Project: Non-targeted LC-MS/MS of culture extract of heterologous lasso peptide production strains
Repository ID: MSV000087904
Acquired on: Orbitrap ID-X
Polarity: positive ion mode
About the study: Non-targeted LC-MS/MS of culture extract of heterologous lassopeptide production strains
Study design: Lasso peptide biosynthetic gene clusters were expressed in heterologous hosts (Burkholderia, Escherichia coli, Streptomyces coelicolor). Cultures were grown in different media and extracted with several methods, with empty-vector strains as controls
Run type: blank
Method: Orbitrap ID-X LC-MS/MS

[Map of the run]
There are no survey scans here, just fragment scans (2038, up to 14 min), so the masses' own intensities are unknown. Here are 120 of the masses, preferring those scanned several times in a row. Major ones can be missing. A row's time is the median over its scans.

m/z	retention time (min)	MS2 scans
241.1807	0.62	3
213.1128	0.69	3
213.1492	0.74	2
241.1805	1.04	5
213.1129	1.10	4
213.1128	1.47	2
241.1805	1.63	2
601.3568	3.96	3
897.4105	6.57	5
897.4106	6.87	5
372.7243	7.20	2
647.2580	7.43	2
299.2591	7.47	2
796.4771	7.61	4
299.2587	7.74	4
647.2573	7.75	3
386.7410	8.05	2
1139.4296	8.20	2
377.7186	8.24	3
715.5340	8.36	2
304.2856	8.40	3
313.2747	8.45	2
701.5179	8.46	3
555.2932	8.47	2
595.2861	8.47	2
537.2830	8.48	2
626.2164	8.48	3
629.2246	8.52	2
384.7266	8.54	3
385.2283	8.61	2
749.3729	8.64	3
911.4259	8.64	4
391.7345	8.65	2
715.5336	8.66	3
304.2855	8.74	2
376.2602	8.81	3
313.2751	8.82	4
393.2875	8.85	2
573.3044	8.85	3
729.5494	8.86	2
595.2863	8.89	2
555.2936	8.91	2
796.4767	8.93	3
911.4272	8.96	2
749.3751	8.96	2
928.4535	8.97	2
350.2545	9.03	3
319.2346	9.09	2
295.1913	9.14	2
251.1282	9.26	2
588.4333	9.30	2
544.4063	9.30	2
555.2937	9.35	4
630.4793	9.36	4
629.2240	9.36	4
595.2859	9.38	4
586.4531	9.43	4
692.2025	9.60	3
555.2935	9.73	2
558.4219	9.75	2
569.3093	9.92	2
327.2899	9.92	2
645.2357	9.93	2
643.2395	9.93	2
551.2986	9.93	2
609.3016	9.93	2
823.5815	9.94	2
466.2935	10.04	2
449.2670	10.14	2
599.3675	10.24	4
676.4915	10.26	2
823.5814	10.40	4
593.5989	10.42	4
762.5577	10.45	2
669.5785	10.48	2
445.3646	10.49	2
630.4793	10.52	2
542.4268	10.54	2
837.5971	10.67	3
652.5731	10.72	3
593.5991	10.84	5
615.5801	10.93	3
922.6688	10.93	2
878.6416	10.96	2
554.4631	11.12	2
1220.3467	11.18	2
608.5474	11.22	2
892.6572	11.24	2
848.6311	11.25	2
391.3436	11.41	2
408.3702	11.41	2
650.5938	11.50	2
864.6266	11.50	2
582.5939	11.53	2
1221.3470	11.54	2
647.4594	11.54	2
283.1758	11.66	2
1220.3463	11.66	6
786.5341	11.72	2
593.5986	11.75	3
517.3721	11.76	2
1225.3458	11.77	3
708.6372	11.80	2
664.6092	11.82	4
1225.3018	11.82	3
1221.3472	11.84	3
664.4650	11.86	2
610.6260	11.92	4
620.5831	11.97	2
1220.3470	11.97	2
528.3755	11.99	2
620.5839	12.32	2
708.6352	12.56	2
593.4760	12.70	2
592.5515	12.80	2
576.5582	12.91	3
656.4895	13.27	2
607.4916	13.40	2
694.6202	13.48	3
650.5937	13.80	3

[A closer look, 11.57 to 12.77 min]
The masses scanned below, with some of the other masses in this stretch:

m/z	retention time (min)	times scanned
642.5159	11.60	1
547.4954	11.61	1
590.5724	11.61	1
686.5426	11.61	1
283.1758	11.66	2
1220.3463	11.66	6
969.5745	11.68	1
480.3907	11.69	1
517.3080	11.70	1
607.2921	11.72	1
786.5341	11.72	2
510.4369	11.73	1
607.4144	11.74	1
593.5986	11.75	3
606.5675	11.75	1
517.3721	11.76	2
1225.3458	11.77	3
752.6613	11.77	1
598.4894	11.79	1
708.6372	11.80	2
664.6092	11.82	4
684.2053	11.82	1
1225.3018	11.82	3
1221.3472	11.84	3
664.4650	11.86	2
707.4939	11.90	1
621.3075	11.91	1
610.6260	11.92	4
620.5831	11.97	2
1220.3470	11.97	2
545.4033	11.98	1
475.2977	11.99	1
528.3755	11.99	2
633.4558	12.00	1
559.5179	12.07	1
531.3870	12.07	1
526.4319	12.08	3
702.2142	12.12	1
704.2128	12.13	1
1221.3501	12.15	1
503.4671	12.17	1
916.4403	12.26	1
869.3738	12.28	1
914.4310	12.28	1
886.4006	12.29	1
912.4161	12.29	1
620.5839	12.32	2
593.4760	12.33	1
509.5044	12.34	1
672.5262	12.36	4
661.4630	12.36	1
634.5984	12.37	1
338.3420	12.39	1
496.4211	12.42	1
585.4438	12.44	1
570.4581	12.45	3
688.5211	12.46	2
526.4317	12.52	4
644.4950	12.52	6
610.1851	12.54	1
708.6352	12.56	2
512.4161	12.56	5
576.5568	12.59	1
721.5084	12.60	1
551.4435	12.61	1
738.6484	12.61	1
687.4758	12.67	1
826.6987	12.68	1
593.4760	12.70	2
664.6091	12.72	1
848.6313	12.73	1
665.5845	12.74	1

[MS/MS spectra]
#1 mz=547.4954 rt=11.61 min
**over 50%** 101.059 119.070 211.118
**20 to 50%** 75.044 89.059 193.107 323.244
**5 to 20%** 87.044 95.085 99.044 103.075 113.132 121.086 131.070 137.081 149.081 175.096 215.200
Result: Ion formula probably C32H67O6+. Another ion of the same compound would help confirm this.
Fragment ions: 323.244 C16H35O6+; 215.200 C13H27O2+; 211.118 C8H19O6+; 193.107 C8H17O5+; 175.096 C8H15O4+; 149.081 C6H13O4+; 137.081 C5H13O4+; 131.070 C6H11O3+; 121.086 C5H13O3+; 119.070 C5H11O3+; 113.132 C8H17+; 103.075 C5H11O2+; 101.059 C5H9O2+; 99.044 C5H7O2+; 95.085 C7H11+; 87.044 C4H7O2+; 75.044 C3H7O2+

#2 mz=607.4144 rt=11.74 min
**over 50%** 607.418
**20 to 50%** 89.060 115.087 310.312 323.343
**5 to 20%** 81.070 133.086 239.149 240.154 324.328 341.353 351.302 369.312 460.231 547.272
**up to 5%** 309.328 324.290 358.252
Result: Small ions: 115.087 C5H11N2O+, 89.060 C4H9O2+, 81.070 C6H9+.

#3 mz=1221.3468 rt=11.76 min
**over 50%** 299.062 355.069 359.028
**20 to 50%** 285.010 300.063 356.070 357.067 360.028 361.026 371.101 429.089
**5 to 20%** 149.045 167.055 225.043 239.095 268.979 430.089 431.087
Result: Likely siloxane background ion.

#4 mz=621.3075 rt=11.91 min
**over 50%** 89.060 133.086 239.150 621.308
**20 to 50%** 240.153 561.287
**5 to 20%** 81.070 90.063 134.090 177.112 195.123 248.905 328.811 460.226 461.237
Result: Losses from the precursor: C2H4O2 to 561.287. Small ions: 89.060 C4H9O2+, 81.070 C6H9+.

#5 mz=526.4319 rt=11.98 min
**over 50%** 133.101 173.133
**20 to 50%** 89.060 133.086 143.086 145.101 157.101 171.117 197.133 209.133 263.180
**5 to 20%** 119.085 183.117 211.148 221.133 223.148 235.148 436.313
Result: Ion C27H60NO8+, likely [M+NH4]+ of C27H56O8; structure open. Likely class: Organooxygen compounds. A better scan would help confirm this.
Fragment ions: 223.148 C17H19+; 211.148 C16H19+; 209.133 C16H17+; 197.133 C15H17+; 183.117 C14H15+; 173.133 C13H17+; 171.117 C13H15+; 157.101 C12H13+; 145.101 C11H13+; 143.086 C11H11+; 119.085 C9H11+
Structure candidates for C27H56O8 [M+NH4]+, most likely first: 17% CCCCCCCCCCCCCOCCOCCOCCOCCOCCOCCOCCO; 9% CCCCCCCCCCCC(C)OCCOCCOCCOCCOCCOCCOCCO (in silico); 74% other

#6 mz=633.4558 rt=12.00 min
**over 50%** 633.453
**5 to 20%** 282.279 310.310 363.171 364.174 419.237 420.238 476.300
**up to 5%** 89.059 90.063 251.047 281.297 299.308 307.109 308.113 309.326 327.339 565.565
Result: Ion formula probably C32H66NaO10+. Another ion of the same compound would help confirm this.

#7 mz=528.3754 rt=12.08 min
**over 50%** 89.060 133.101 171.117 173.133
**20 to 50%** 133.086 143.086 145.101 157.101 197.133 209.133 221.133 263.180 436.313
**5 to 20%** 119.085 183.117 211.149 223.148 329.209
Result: Small ions: 173.133 C13H17+, 171.117 C13H15+, 157.101 C12H13+, 145.101 C11H13+, 143.086 C11H11+, 119.085 C9H11+, 89.060 C4H9O2+.

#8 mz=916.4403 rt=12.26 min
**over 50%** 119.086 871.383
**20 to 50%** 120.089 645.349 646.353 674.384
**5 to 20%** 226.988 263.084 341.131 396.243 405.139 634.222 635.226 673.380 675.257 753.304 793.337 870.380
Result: Losses from the precursor: C2H7N to 871.383. Small ions: 119.086 C9H11+.

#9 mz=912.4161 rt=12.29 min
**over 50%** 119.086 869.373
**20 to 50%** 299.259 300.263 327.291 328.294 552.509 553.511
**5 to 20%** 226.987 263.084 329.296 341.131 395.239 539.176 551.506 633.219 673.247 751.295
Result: Small ions: 119.086 C9H11+.

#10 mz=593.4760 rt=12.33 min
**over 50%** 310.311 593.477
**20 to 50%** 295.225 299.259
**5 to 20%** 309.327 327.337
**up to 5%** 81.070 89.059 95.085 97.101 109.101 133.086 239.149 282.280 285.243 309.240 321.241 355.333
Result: Small ions: 95.085 C7H11+, 81.070 C6H9+.

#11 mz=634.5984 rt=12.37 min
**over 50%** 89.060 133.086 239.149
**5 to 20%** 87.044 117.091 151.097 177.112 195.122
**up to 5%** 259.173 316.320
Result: Small ions: 89.060 C4H9O2+, 87.044 C4H7O2+.

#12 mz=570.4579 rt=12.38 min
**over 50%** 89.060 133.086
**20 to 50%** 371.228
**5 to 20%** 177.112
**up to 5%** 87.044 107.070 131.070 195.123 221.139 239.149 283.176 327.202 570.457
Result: Ion C29H64NO9+, likely [M+NH4]+ of C29H60O9; structure open. Likely class: Organooxygen compounds.
Fragment ions: 570.457 C29H64NO9+ (precursor); 371.228 C16H35O9+; 327.202 C14H31O8+; 283.176 C12H27O7+; 89.060 C4H9O2+; 87.044 C4H7O2+
Structure candidates for C29H60O9 [M+NH4]+, most likely first: 26% CCCCCCCCCCCC(C)OCCOCCOCCOCCOCCOCCOCCOCCO; 14% CCCCCCCCCCCCCOCCOCCOCCOCCOCCOCCOCCOCCO; 4% CCCCCCCCCCC(CC)OCCOCCOCCOCCOCCOCCOCCOCCO (in silico); 3% CCCCCCC(CCCCCC)OCCOCCOCCOCCOCCOCCOCCOCCO (in silico); 53% other

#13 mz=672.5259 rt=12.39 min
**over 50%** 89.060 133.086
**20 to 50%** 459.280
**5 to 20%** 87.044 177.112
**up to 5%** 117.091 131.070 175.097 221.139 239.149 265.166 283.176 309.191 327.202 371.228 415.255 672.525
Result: Ion C34H74NO11+, likely [M+NH4]+ of C34H70O11; structure open. Likely class: Organooxygen compounds.
Fragment ions: 672.525 C34H74NO11+ (precursor); 459.280 C20H43O11+; 89.060 C4H9O2+; 87.044 C4H7O2+
Structure candidates for C34H70O11 [M+NH4]+, most likely first: 28% CCCCCCCCCCCCCCOCCOCCOCCOCCOCCOCCOCCOCCOCCOCCO; 5% CCCCCCCCCCCCC(C)OCCOCCOCCOCCOCCOCCOCCOCCOCCOCCO (in silico); 67% other

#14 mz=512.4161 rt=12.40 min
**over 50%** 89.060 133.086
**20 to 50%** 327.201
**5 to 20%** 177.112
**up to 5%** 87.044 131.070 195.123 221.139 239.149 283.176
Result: Ion C26H58NO8+, likely [M+NH4]+ of C26H54O8; structure open. Likely class: Organooxygen compounds.
Fragment ions: 327.201 C14H31O8+; 283.176 C12H27O7+; 239.149 C10H23O6+; 89.060 C4H9O2+

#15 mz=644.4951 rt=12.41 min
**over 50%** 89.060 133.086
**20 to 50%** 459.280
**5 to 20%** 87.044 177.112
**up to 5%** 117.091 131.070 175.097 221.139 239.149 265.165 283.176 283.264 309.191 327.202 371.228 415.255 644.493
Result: Ion C32H70NO11+, likely [M+NH4]+ of C32H66O11; structure open. Likely class: Organooxygen compounds.
Fragment ions: 644.493 C32H70NO11+ (precursor); 459.280 C20H43O11+; 283.264 C18H35O2+; 89.060 C4H9O2+; 87.044 C4H7O2+
Structure candidates for C32H66O11 [M+NH4]+, most likely first: 37% CCCCCCCCCCCCOCCOCCOCCOCCOCCOCCOCCOCCOCCOCCO; 6% CC(C)CC(C)CC(CC(C)C)OCCOCCOCCOCCOCCOCCOCCOCCOCCOCCO; 4% CCCCCCCCCCC(C)OCCOCCOCCOCCOCCOCCOCCOCCOCCOCCO (in silico); 53% other

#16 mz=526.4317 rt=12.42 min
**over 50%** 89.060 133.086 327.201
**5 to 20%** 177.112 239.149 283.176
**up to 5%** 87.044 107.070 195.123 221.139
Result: Ion C27H60NO8+, likely [M+NH4]+ of C27H56O8; structure open. Likely class: Organooxygen compounds.
Fragment ions: 327.201 C14H31O8+; 283.176 C12H27O7+; 239.149 C10H23O6+
Structure candidates for C27H56O8 [M+NH4]+, most likely first: 19% CCCCCCCCCCCCCOCCOCCOCCOCCOCCOCCOCCO; 10% CCCCCCCCCCCC(C)OCCOCCOCCOCCOCCOCCOCCO (in silico); 71% other

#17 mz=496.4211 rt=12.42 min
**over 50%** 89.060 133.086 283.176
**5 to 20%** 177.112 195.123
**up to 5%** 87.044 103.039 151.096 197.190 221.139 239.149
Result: Ion C26H58NO7+, likely [M+NH4]+ of C26H54O7; structure open. Likely class: Organooxygen compounds.
Fragment ions: 283.176 C12H27O7+; 239.149 C10H23O6+; 195.123 C8H19O5+

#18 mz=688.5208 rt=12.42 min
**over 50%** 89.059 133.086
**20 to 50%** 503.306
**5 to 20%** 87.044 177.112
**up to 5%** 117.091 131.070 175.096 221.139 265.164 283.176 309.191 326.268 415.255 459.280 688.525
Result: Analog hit: Polidocanol | CCCCCCCCCCCCOCCOCCOCCOCCOCCOCCOCCOCCOCCO | [M+NH4]+ | delta +88.0524 | +C4H8O2. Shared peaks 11, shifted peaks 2. Formula C34H70O12, [M+NH4]+. The link is tentative.
Fragment ions: 688.525 C34H74NO12+ (precursor); 503.306 C22H47O12+; 459.280 C20H43O11+; 415.255 C18H39O10+; 309.191 C14H29O7+; 283.176 C12H27O7+; 265.164 C12H25O6+; 221.139 C10H21O5+; 175.096 C8H15O4+; 131.070 C6H11O3+; 117.091 C6H13O2+; 89.059 C4H9O2+; 87.044 C4H7O2+

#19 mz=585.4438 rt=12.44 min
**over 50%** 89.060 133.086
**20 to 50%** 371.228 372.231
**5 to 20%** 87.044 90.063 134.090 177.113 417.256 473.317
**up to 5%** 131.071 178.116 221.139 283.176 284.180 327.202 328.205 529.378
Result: Small ions: 89.060 C4H9O2+, 87.044 C4H7O2+.

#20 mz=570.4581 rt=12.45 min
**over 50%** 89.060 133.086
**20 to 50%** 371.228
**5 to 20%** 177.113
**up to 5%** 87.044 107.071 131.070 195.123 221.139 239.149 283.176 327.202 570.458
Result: Ion C29H64NO9+, likely [M+NH4]+ of C29H60O9; structure open. Likely class: Organooxygen compounds.
Fragment ions: 570.458 C29H64NO9+ (precursor); 371.228 C16H35O9+; 327.202 C14H31O8+; 283.176 C12H27O7+; 89.060 C4H9O2+; 87.044 C4H7O2+
Structure candidates for C29H60O9 [M+NH4]+, most likely first: 26% CCCCCCCCCCCC(C)OCCOCCOCCOCCOCCOCCOCCOCCO; 14% CCCCCCCCCCCCCOCCOCCOCCOCCOCCOCCOCCOCCO; 4% CCCCCCCCCCC(CC)OCCOCCOCCOCCOCCOCCOCCOCCO (in silico); 3% CCCCCCC(CCCCCC)OCCOCCOCCOCCOCCOCCOCCOCCO (in silico); 53% other

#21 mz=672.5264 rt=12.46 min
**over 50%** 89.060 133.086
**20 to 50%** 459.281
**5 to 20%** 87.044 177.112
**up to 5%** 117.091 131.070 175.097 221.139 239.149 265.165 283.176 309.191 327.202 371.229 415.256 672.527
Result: Ion C34H74NO11+, likely [M+NH4]+ of C34H70O11; structure open. Likely class: Organooxygen compounds.
Fragment ions: 672.527 C34H74NO11+ (precursor); 459.281 C20H43O11+; 89.060 C4H9O2+; 87.044 C4H7O2+
Structure candidates for C34H70O11 [M+NH4]+, most likely first: 28% CCCCCCCCCCCCCCOCCOCCOCCOCCOCCOCCOCCOCCOCCOCCO; 5% CCCCCCCCCCCCC(C)OCCOCCOCCOCCOCCOCCOCCOCCOCCOCCO (in silico); 67% other

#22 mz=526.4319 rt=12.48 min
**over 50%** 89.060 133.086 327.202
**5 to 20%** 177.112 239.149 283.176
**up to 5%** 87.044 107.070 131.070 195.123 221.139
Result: Ion C27H60NO8+, likely [M+NH4]+ of C27H56O8; structure open. Likely class: Organooxygen compounds.
Fragment ions: 327.202 C14H31O8+; 283.176 C12H27O7+; 239.149 C10H23O6+
Structure candidates for C27H56O8 [M+NH4]+, most likely first: 19% CCCCCCCCCCCCCOCCOCCOCCOCCOCCOCCOCCO; 10% CCCCCCCCCCCC(C)OCCOCCOCCOCCOCCOCCOCCO (in silico); 71% other

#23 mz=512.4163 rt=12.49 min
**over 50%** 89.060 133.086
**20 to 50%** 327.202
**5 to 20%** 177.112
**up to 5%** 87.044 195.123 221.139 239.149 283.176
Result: Ion C26H58NO8+, likely [M+NH4]+ of C26H54O8; structure open. Likely class: Organooxygen compounds.
Fragment ions: 327.202 C14H31O8+; 283.176 C12H27O7+; 239.149 C10H23O6+; 89.060 C4H9O2+

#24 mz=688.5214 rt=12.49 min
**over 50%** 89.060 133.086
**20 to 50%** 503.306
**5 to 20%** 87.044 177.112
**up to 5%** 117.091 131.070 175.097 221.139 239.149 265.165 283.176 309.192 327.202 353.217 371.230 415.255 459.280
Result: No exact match. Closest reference: Polidocanol, CCCCCCCCCCCCOCCOCCOCCOCCOCCOCCOCCOCCOCCO ([M+NH4]+ 600.4681), shifted by +88.0524 (+C4H8O2). (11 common, 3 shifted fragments) Likely C34H70O12, observed as [M+NH4]+. The link is tentative.
Fragment ions: 503.306 C22H47O12+; 459.280 C20H43O11+; 415.255 C18H39O10+; 353.217 C16H33O8+; 327.202 C14H31O8+; 309.192 C14H29O7+; 283.176 C12H27O7+; 265.165 C12H25O6+; 239.149 C10H23O6+; 221.139 C10H21O5+; 175.097 C8H15O4+; 131.070 C6H11O3+; 117.091 C6H13O2+; 89.060 C4H9O2+; 87.044 C4H7O2+

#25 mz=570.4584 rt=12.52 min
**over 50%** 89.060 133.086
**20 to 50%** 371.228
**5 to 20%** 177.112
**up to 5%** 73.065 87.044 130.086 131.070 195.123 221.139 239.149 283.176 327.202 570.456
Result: Ion C29H64NO9+, likely [M+NH4]+ of C29H60O9; structure open. Likely class: Organooxygen compounds.
Fragment ions: 570.456 C29H64NO9+ (precursor); 371.228 C16H35O9+; 327.202 C14H31O8+; 283.176 C12H27O7+; 89.060 C4H9O2+; 87.044 C4H7O2+
Structure candidates for C29H60O9 [M+NH4]+, most likely first: 26% CCCCCCCCCCCC(C)OCCOCCOCCOCCOCCOCCOCCOCCO; 14% CCCCCCCCCCCCCOCCOCCOCCOCCOCCOCCOCCOCCO; 4% CCCCCCCCCCC(CC)OCCOCCOCCOCCOCCOCCOCCOCCO (in silico); 3% CCCCCCC(CCCCCC)OCCOCCOCCOCCOCCOCCOCCOCCO (in silico); 53% other

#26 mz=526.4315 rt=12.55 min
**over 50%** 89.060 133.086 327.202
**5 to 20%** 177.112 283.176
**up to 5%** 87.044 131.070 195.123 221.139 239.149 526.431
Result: Ion C27H60NO8+, likely [M+NH4]+ of C27H56O8; structure open. Likely class: Organooxygen compounds.
Fragment ions: 526.431 C27H60NO8+ (precursor); 327.202 C14H31O8+; 283.176 C12H27O7+; 239.149 C10H23O6+
Structure candidates for C27H56O8 [M+NH4]+, most likely first: 19% CCCCCCCCCCCCCOCCOCCOCCOCCOCCOCCOCCO; 10% CCCCCCCCCCCC(C)OCCOCCOCCOCCOCCOCCOCCO (in silico); 71% other

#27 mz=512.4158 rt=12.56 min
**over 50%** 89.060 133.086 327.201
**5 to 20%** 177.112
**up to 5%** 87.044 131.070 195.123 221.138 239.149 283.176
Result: Ion C26H58NO8+, likely [M+NH4]+ of C26H54O8; structure open. Likely class: Organooxygen compounds.
Fragment ions: 327.201 C14H31O8+; 283.176 C12H27O7+; 239.149 C10H23O6+; 89.060 C4H9O2+

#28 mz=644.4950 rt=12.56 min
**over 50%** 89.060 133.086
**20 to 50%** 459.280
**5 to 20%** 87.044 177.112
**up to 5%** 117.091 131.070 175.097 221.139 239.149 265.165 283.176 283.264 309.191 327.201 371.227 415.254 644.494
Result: Ion C32H70NO11+, likely [M+NH4]+ of C32H66O11; structure open. Likely class: Organooxygen compounds.
Fragment ions: 644.494 C32H70NO11+ (precursor); 459.280 C20H43O11+; 89.060 C4H9O2+; 87.044 C4H7O2+
Structure candidates for C32H66O11 [M+NH4]+, most likely first: 37% CCCCCCCCCCCCOCCOCCOCCOCCOCCOCCOCCOCCOCCOCCO; 6% CC(C)CC(C)CC(CC(C)C)OCCOCCOCCOCCOCCOCCOCCOCCOCCOCCO; 4% CCCCCCCCCCC(C)OCCOCCOCCOCCOCCOCCOCCOCCOCCOCCO (in silico); 53% other

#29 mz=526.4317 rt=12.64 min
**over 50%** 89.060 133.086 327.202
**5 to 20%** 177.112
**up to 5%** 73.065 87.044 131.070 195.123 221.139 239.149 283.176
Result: Ion C27H60NO8+, likely [M+NH4]+ of C27H56O8; structure open. Likely class: Organooxygen compounds.
Fragment ions: 327.202 C14H31O8+; 283.176 C12H27O7+; 239.149 C10H23O6+
Structure candidates for C27H56O8 [M+NH4]+, most likely first: 19% CCCCCCCCCCCCCOCCOCCOCCOCCOCCOCCOCCO; 10% CCCCCCCCCCCC(C)OCCOCCOCCOCCOCCOCCOCCO (in silico); 71% other

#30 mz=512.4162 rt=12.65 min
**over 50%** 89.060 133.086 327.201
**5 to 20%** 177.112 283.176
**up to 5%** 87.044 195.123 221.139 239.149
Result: Ion C26H58NO8+, likely [M+NH4]+ of C26H54O8; structure open. Likely class: Organooxygen compounds.
Fragment ions: 327.201 C14H31O8+; 283.176 C12H27O7+; 239.149 C10H23O6+; 89.060 C4H9O2+

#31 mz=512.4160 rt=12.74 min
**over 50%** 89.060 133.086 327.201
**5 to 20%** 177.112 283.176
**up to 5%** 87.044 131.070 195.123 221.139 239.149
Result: Ion C26H58NO8+, likely [M+NH4]+ of C26H54O8; structure open. Likely class: Organooxygen compounds.
Fragment ions: 327.201 C14H31O8+; 283.176 C12H27O7+; 239.149 C10H23O6+; 89.060 C4H9O2+

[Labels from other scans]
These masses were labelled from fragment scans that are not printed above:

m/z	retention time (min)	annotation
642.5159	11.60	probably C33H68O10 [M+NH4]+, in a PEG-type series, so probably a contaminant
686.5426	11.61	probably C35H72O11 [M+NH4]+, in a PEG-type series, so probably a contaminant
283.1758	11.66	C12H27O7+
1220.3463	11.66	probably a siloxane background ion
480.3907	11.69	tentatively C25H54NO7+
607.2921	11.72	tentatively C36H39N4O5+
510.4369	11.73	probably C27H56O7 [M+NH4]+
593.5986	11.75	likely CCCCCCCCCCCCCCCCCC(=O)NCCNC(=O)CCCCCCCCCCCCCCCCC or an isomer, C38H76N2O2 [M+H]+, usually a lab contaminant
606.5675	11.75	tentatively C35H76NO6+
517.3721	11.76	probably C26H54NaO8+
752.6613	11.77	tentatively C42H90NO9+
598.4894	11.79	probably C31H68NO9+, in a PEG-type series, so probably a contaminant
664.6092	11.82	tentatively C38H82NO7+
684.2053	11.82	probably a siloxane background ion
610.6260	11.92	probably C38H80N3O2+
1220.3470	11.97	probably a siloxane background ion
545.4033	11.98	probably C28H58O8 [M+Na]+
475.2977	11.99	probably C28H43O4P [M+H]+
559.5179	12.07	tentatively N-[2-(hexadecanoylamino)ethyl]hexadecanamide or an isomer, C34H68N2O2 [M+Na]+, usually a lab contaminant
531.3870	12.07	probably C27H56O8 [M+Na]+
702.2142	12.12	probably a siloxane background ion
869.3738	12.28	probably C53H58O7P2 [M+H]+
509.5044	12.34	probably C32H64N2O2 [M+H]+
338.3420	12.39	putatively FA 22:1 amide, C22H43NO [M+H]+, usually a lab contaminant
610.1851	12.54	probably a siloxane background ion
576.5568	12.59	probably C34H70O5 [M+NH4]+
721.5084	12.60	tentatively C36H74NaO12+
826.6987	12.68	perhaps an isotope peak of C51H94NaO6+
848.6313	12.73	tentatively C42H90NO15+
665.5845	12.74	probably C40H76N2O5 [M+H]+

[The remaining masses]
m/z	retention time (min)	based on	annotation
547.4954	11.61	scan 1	tentatively C32H67O6+
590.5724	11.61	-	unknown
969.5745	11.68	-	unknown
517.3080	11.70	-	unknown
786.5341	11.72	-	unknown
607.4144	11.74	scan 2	unknown
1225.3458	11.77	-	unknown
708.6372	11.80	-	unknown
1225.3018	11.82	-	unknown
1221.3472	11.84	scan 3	probably a siloxane background ion
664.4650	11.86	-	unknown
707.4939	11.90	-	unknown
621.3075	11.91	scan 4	unknown
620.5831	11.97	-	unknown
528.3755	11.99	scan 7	unknown
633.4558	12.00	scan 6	tentatively C32H66NaO10+
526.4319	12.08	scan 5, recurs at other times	probably C27H56O8 [M+NH4]+ (perhaps background, or a peak's tail)
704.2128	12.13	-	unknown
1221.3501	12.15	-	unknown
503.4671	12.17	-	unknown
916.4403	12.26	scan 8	unknown
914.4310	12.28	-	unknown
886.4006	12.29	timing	probably [M+NH4]+ of the molecule that gives 869.3738 (C53H58O7P2)
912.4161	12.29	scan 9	unknown
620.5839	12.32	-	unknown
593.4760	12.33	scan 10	unknown
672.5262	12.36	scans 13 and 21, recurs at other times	probably C34H70O11 [M+NH4]+ (perhaps background, or a peak's tail)
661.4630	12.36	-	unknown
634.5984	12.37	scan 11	unknown
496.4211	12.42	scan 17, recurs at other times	probably C26H54O7 [M+NH4]+ (perhaps background, or a peak's tail)
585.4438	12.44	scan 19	unknown
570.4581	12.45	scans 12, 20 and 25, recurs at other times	probably C29H60O9 [M+NH4]+ (perhaps background, or a peak's tail)
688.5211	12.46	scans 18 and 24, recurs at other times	probably C34H70O12 [M+NH4]+ (perhaps background, or a peak's tail)
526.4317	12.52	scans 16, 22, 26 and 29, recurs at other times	probably C27H56O8 [M+NH4]+ (perhaps background, or a peak's tail)
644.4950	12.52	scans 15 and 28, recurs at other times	probably C32H66O11 [M+NH4]+ (perhaps background, or a peak's tail)
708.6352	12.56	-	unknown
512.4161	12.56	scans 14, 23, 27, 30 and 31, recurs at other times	probably C26H54O8 [M+NH4]+ (perhaps background, or a peak's tail)
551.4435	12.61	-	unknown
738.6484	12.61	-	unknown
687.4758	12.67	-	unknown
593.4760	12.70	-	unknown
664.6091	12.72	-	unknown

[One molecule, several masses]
- At 12.28 min, 2 masses probably come from one molecule, C53H58O7P2: 869.3738 [M+H]+ and 886.4006 [M+NH4]+.